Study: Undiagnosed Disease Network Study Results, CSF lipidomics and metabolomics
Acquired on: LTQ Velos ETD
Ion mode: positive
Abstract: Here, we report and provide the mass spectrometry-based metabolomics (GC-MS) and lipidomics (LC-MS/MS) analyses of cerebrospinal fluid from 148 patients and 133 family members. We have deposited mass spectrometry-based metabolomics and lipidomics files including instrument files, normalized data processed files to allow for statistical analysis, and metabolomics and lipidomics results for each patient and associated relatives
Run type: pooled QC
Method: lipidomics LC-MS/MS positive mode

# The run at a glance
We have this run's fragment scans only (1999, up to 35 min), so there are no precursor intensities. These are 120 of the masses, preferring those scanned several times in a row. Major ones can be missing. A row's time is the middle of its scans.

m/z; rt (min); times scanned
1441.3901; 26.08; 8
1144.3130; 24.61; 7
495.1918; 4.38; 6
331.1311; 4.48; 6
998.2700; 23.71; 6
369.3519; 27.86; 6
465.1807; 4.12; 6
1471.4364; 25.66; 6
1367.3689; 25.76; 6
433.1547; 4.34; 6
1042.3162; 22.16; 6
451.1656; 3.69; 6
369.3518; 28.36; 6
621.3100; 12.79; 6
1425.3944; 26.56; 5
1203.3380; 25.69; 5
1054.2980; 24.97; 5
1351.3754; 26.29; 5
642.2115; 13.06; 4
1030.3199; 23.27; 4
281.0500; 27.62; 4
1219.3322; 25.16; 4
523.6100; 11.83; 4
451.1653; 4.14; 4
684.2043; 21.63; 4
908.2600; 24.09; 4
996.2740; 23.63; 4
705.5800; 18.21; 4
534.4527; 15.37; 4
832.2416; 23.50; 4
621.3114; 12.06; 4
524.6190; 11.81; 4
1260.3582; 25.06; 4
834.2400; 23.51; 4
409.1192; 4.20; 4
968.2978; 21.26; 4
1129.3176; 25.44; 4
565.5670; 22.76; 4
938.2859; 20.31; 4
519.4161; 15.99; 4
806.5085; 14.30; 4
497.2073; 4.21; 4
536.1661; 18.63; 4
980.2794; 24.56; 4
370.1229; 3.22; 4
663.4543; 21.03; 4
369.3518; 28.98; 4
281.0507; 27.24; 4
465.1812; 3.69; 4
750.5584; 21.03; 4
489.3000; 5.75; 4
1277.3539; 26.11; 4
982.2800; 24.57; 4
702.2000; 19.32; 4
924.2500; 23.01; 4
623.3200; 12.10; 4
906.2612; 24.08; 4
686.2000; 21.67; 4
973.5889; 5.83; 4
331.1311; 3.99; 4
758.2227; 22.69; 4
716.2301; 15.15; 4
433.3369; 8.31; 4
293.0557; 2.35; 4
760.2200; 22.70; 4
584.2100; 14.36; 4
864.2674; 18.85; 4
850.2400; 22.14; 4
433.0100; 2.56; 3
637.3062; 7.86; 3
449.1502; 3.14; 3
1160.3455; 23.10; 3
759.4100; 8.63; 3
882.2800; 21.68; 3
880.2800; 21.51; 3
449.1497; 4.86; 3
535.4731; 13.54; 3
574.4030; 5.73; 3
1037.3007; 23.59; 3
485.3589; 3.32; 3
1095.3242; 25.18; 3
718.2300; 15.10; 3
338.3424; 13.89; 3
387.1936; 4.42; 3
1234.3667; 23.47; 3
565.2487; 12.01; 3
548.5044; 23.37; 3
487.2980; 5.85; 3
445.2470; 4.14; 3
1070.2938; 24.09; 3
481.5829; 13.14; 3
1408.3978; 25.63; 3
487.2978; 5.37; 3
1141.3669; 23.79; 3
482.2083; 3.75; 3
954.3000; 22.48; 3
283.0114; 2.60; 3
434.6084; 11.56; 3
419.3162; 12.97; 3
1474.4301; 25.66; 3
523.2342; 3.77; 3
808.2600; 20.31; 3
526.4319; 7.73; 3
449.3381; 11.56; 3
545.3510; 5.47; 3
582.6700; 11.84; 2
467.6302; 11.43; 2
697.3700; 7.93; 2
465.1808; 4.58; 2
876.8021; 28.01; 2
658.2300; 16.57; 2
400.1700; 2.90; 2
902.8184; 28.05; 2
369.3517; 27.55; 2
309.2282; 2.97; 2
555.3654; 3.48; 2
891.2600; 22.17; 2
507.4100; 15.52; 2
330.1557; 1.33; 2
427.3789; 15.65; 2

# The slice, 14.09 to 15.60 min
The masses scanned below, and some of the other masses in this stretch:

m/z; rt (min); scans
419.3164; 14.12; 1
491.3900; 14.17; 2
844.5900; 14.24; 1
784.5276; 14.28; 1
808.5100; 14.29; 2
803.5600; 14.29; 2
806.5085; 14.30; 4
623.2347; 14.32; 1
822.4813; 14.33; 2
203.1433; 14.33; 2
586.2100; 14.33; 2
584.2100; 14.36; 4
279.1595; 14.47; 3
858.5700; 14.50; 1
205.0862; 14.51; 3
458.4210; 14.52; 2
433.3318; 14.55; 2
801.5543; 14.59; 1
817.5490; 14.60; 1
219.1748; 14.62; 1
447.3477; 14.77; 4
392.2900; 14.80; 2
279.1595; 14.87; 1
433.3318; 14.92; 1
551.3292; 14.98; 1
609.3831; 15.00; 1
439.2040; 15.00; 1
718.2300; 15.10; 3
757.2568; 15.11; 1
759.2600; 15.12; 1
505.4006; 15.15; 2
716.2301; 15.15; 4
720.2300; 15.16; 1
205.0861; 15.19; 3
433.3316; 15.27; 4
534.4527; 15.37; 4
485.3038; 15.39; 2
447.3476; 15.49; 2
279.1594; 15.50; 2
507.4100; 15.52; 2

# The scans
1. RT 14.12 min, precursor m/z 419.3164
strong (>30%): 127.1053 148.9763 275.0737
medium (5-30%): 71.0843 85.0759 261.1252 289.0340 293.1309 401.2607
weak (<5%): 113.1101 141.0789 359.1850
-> Tentative composition C26H43O4+. This scan alone may not settle the call. Some main peaks are unassigned, so the spectrum may be mixed.

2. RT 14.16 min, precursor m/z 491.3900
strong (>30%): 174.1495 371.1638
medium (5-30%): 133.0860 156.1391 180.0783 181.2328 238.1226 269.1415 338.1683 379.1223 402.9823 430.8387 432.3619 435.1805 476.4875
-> Small ions: 174.1495 C9H20NO2+, 156.1391 C9H18NO+, 133.0860 C6H13O3+. Often a marker: 133.0860 (polyethylene glycol unit); isomers are possible. No formula scored well. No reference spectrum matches.

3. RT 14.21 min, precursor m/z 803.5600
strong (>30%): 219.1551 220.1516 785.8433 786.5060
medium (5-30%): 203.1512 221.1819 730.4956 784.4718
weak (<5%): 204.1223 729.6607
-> Tentative composition C48H73N4O6+. The selected precursor is its M+2 isotope peak.

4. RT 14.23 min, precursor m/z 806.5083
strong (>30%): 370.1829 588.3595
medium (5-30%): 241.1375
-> Ion C48H69N3NaO6+, likely [M+Na]+ of C48H69N3O6; structure open. Class: Benzene and substituted derivatives. This scan alone may not settle the call.
Peaks:
588.3595 C39H49NaO3+•

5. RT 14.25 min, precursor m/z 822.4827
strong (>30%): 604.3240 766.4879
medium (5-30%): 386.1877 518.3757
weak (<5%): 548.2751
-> Elutes with scan 4, and the two masses fit one molecule, C48H69N3O6, as [M+Na]+ there and [M+K]+ here. So this ion is probably C48H69KN3O6+.

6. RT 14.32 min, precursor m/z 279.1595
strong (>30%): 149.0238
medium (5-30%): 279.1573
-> Ion C16H23O4+, likely [M+H]+ of C16H22O4; structure open. Class: Benzene and substituted derivatives.
Candidates for C16H22O4 [M+H]+, with the chance of each:
Dibutyl phthalate, CCCCOC(=O)c1ccccc1C(=O)OCCCC (0.34)
Octyl hydrogen phthalate, CCCCCCCCOC(=O)c1ccccc1C(=O)O (0.07)
Diisobutyl phthalate, CC(C)COC(=O)c1ccccc1C(=O)OCC(C)C (0.06)
none of these (0.53)
Peaks:
149.0238 C8H5O3+ (loss of C8H18O)
279.1573 C16H23O4+ (precursor)

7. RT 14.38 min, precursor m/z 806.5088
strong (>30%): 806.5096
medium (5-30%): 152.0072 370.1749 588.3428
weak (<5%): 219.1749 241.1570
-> [M+Na]+ of C48H69N3O6; a weak lead is CC(C)Cc1cc(Cn2c(=O)n(Cc3cc(CC(C)C)c(O)c(C(C)(C)C)c3)c(=O)n(Cc3cc(CC(C)C)c(O)c(C(C)(C)C)c3)c2=O)cc(C(C)(C)C)c1O or something close to it. Class: Benzene and substituted derivatives.
Peaks:
152.0072 C3H3N3NaO3+
219.1749 C15H23O+
241.1570 C15H22NaO+
370.1749 C18H25N3NaO4+
806.5096 C48H69N3NaO6+ (precursor)

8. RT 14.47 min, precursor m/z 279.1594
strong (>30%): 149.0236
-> Ion C16H23O4+, likely [M+H]+ of C16H22O4; structure open. Class: Benzene and substituted derivatives.
Candidates for C16H22O4 [M+H]+, with the chance of each:
Dibutyl phthalate, CCCCOC(=O)c1ccccc1C(=O)OCCCC (0.34)
Diisobutyl phthalate, CC(C)COC(=O)c1ccccc1C(=O)OCC(C)C (0.07)
Octyl hydrogen phthalate, CCCCCCCCOC(=O)c1ccccc1C(=O)O (0.07)
none of these (0.52)
Peaks:
149.0236 C8H5O3+ (loss of C8H18O)

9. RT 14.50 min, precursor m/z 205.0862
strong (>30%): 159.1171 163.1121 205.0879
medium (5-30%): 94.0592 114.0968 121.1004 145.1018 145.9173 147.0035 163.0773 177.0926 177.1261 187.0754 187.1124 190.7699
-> Tentative composition C12H13O3+. This scan alone may not settle the call.

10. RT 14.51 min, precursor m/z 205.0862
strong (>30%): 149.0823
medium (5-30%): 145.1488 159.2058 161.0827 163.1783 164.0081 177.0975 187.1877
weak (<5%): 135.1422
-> Tentative composition C12H13O3+. This scan alone may not settle the call. Some main peaks are unassigned, so the spectrum may be mixed.

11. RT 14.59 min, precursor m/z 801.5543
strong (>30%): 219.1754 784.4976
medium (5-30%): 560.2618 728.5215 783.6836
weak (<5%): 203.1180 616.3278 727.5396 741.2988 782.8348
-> Ion C48H73N4O6+, likely [M+NH4]+ of C48H69N3O6; structure open. Class: Benzene and substituted derivatives. This ion alone may not settle the call.
Peaks:
219.1754 C15H23O+

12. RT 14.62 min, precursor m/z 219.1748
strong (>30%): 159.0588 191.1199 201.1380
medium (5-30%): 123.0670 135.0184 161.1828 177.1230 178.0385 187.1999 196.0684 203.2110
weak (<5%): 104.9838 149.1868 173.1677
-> Tentative composition C15H23O+. This scan alone may not settle the call. Some main peaks are unassigned, so the spectrum may be mixed.

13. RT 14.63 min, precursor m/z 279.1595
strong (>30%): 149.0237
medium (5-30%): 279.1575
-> [M+H]+ of C16H22O4; a weak lead is Dibutyl phthalate, CCCCOC(=O)c1ccccc1C(=O)OCCCC or something close to it. Class: Benzene and substituted derivatives.
Peaks:
149.0237 C8H5O3+ (loss of C8H18O)
279.1575 C16H23O4+ (precursor)

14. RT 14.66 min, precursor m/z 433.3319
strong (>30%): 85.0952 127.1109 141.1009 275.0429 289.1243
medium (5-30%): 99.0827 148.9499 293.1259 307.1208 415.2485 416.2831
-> Tentative composition C27H45O4+. This scan alone may not settle the call. Some main peaks are unassigned, so the spectrum may be mixed.

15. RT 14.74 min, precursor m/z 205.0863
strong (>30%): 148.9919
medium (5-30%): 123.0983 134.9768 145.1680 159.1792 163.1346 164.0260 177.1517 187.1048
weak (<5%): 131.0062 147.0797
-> Tentative composition C12H13O3+. This scan alone may not settle the call. Some main peaks are unassigned, so the spectrum may be mixed.

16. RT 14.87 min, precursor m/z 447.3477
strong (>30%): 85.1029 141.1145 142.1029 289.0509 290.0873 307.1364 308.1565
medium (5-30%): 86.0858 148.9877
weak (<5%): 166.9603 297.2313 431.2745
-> Tentative composition C28H47O4+. This scan alone may not settle the call. Some main peaks are unassigned, so the spectrum may be mixed.

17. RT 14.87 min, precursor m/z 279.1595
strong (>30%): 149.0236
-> [M+H]+ of C16H22O4; a weak lead is Dibutyl phthalate, CCCCOC(=O)c1ccccc1C(=O)OCCCC or something close to it. Class: Benzene and substituted derivatives.
Peaks:
149.0236 C8H5O3+ (loss of C8H18O)

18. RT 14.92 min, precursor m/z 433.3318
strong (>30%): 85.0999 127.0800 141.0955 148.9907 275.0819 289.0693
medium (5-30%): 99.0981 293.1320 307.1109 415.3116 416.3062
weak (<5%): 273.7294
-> Tentative composition C27H45O4+. This scan alone may not settle the call. Some main peaks are unassigned, so the spectrum may be mixed.

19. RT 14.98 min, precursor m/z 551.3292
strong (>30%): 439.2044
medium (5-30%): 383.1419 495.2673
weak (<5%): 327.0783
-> Tentatively bis(2,4-ditert-butylphenyl) phenyl phosphate, CC(C)(C)c1ccc(OP(=O)(Oc2ccccc2)Oc2ccc(C(C)(C)C)cc2C(C)(C)C)c(C(C)(C)C)c1 (C34H47O4P, [M+H]+). Class: Organic phosphoric acids and derivatives.
Candidates for C34H47O4P [M+H]+, with the chance of each:
bis(2,4-ditert-butylphenyl) phenyl phosphate, CC(C)(C)c1ccc(OP(=O)(Oc2ccccc2)Oc2ccc(C(C)(C)C)cc2C(C)(C)C)c(C(C)(C)C)c1 (0.55)
none of these (0.45)
Peaks:
383.1419 C22H24O4P+ (loss of C12H24)
439.2044 C26H32O4P+ (loss of C8H16)
495.2673 C30H40O4P+ (loss of C4H8)

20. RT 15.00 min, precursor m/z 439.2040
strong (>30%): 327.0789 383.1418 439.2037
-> Ion C26H32O4P+, likely [M+H]+ of C26H31O4P; structure open.
Peaks:
327.0789 C18H16O4P+ (loss of C8H16)
383.1418 C22H24O4P+ (loss of C4H8)
439.2037 C26H32O4P+ (precursor)

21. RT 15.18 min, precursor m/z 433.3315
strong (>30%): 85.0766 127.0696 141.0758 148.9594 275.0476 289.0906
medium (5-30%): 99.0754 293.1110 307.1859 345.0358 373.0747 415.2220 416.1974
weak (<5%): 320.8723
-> Tentative composition C27H45O4+. This scan alone may not settle the call. Some main peaks are unassigned, so the spectrum may be mixed.

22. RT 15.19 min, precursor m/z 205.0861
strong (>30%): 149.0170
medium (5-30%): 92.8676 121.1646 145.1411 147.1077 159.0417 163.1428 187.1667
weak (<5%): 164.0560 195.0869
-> Tentative composition C12H13O3+. This scan alone may not settle the call. Some main peaks are unassigned, so the spectrum may be mixed.

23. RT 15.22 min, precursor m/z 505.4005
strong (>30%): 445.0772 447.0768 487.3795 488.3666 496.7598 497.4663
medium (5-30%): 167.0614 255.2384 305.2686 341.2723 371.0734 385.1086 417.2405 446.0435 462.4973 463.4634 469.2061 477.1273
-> Tentative composition C30H53N2O4+. This scan alone may not settle the call. Some main peaks are unassigned, so the spectrum may be mixed.

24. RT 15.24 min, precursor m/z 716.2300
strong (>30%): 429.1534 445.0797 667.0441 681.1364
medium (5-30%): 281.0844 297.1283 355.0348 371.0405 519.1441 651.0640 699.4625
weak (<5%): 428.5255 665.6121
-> Likely siloxane background ion. This scan alone may not settle the call.

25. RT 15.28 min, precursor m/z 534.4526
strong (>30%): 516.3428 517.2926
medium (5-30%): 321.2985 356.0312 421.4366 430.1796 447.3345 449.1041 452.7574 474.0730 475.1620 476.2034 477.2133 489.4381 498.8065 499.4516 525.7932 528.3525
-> Tentative composition C33H60NO4+. This scan alone may not settle the call. Some main peaks are unassigned, so the spectrum may be mixed.

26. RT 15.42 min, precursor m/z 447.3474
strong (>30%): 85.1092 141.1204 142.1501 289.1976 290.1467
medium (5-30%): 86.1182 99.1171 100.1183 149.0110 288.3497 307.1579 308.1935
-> Tentative composition C28H47O4+. This scan alone may not settle the call. Some main peaks are unassigned, so the spectrum may be mixed.

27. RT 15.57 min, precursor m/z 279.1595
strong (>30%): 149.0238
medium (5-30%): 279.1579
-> [M+H]+ of C16H22O4; a weak lead is Dibutyl phthalate, CCCCOC(=O)c1ccccc1C(=O)OCCCC or something close to it. Class: Benzene and substituted derivatives.
Peaks:
149.0238 C8H5O3+ (loss of C8H18O)
279.1579 C16H23O4+ (precursor)

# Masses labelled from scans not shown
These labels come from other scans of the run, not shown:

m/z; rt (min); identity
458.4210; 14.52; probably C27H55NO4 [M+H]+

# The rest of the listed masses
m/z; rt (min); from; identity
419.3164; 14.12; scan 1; tentatively C26H43O4+ (the spectrum may be mixed)
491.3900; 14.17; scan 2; no label
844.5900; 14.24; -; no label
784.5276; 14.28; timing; probably [M+H]+ of the molecule that gives 806.5085 (C48H69N3O6), usually a lab contaminant
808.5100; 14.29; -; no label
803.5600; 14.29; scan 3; perhaps an isotope peak of C48H73N4O6+
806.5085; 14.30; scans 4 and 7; tentatively CC(C)Cc1cc(Cn2c(=O)n(Cc3cc(CC(C)C)c(O)c(C(C)(C)C)c3)c(=O)n(Cc3cc(CC(C)C)c(O)c(C(C)(C)C)c3)c2=O)cc(C(C)(C)C)c1O or an isomer, C48H69N3O6 [M+Na]+, usually a lab contaminant
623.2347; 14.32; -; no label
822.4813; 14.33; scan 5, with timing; probably [M+K]+ of the molecule that gives 806.5085 (C48H69N3O6), usually a lab contaminant
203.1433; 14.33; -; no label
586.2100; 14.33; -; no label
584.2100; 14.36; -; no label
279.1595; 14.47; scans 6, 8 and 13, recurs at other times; tentatively Dibutyl phthalate or an isomer, C16H22O4 [M+H]+, usually a lab contaminant (perhaps background, or a peak's tail)
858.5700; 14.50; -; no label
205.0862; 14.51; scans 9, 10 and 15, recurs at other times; tentatively C12H13O3+ (perhaps background, or a peak's tail)
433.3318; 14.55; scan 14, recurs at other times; tentatively C27H45O4+ (the spectrum may be mixed) (perhaps background, or a peak's tail)
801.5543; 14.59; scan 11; probably C48H69N3O6 [M+NH4]+
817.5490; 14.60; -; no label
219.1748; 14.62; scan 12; tentatively C15H23O+ (the spectrum may be mixed)
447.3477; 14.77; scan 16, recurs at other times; tentatively C28H47O4+ (the spectrum may be mixed) (perhaps background, or a peak's tail)
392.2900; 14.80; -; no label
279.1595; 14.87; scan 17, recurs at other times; tentatively Dibutyl phthalate or an isomer, C16H22O4 [M+H]+, usually a lab contaminant (perhaps background, or a peak's tail)
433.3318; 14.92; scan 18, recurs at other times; tentatively C27H45O4+ (the spectrum may be mixed) (perhaps background, or a peak's tail)
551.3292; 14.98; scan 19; tentatively bis(2,4-ditert-butylphenyl) phenyl phosphate, C34H47O4P [M+H]+, usually a lab contaminant
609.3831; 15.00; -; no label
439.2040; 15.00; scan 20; probably C26H31O4P [M+H]+
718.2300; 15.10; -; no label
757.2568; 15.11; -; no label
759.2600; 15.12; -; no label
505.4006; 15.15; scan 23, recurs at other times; tentatively C30H53N2O4+ (the spectrum may be mixed) (perhaps background, or a peak's tail)
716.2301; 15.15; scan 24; probably a siloxane background ion
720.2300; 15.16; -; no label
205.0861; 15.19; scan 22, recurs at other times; tentatively C12H13O3+ (the spectrum may be mixed) (perhaps background, or a peak's tail)
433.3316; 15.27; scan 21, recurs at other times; tentatively C27H45O4+ (the spectrum may be mixed) (perhaps background, or a peak's tail)
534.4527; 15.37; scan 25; tentatively C33H60NO4+ (the spectrum may be mixed)
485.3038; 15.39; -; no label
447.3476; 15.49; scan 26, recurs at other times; tentatively C28H47O4+ (the spectrum may be mixed) (perhaps background, or a peak's tail)
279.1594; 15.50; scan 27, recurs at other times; tentatively Dibutyl phthalate or an isomer, C16H22O4 [M+H]+, usually a lab contaminant (perhaps background, or a peak's tail)
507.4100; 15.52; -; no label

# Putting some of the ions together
- At 14.30 min, 3 masses probably come from one molecule, tentatively CC(C)Cc1cc(Cn2c(=O)n(Cc3cc(CC(C)C)c(O)c(C(C)(C)C)c3)c(=O)n(Cc3cc(CC(C)C)c(O)c(C(C)(C)C)c3)c2=O)cc(C(C)(C)C)c1O or an isomer (C48H69N3O6), usually a lab contaminant: 806.5085 [M+Na]+, 784.5276 [M+H]+ and 822.4813 [M+K]+.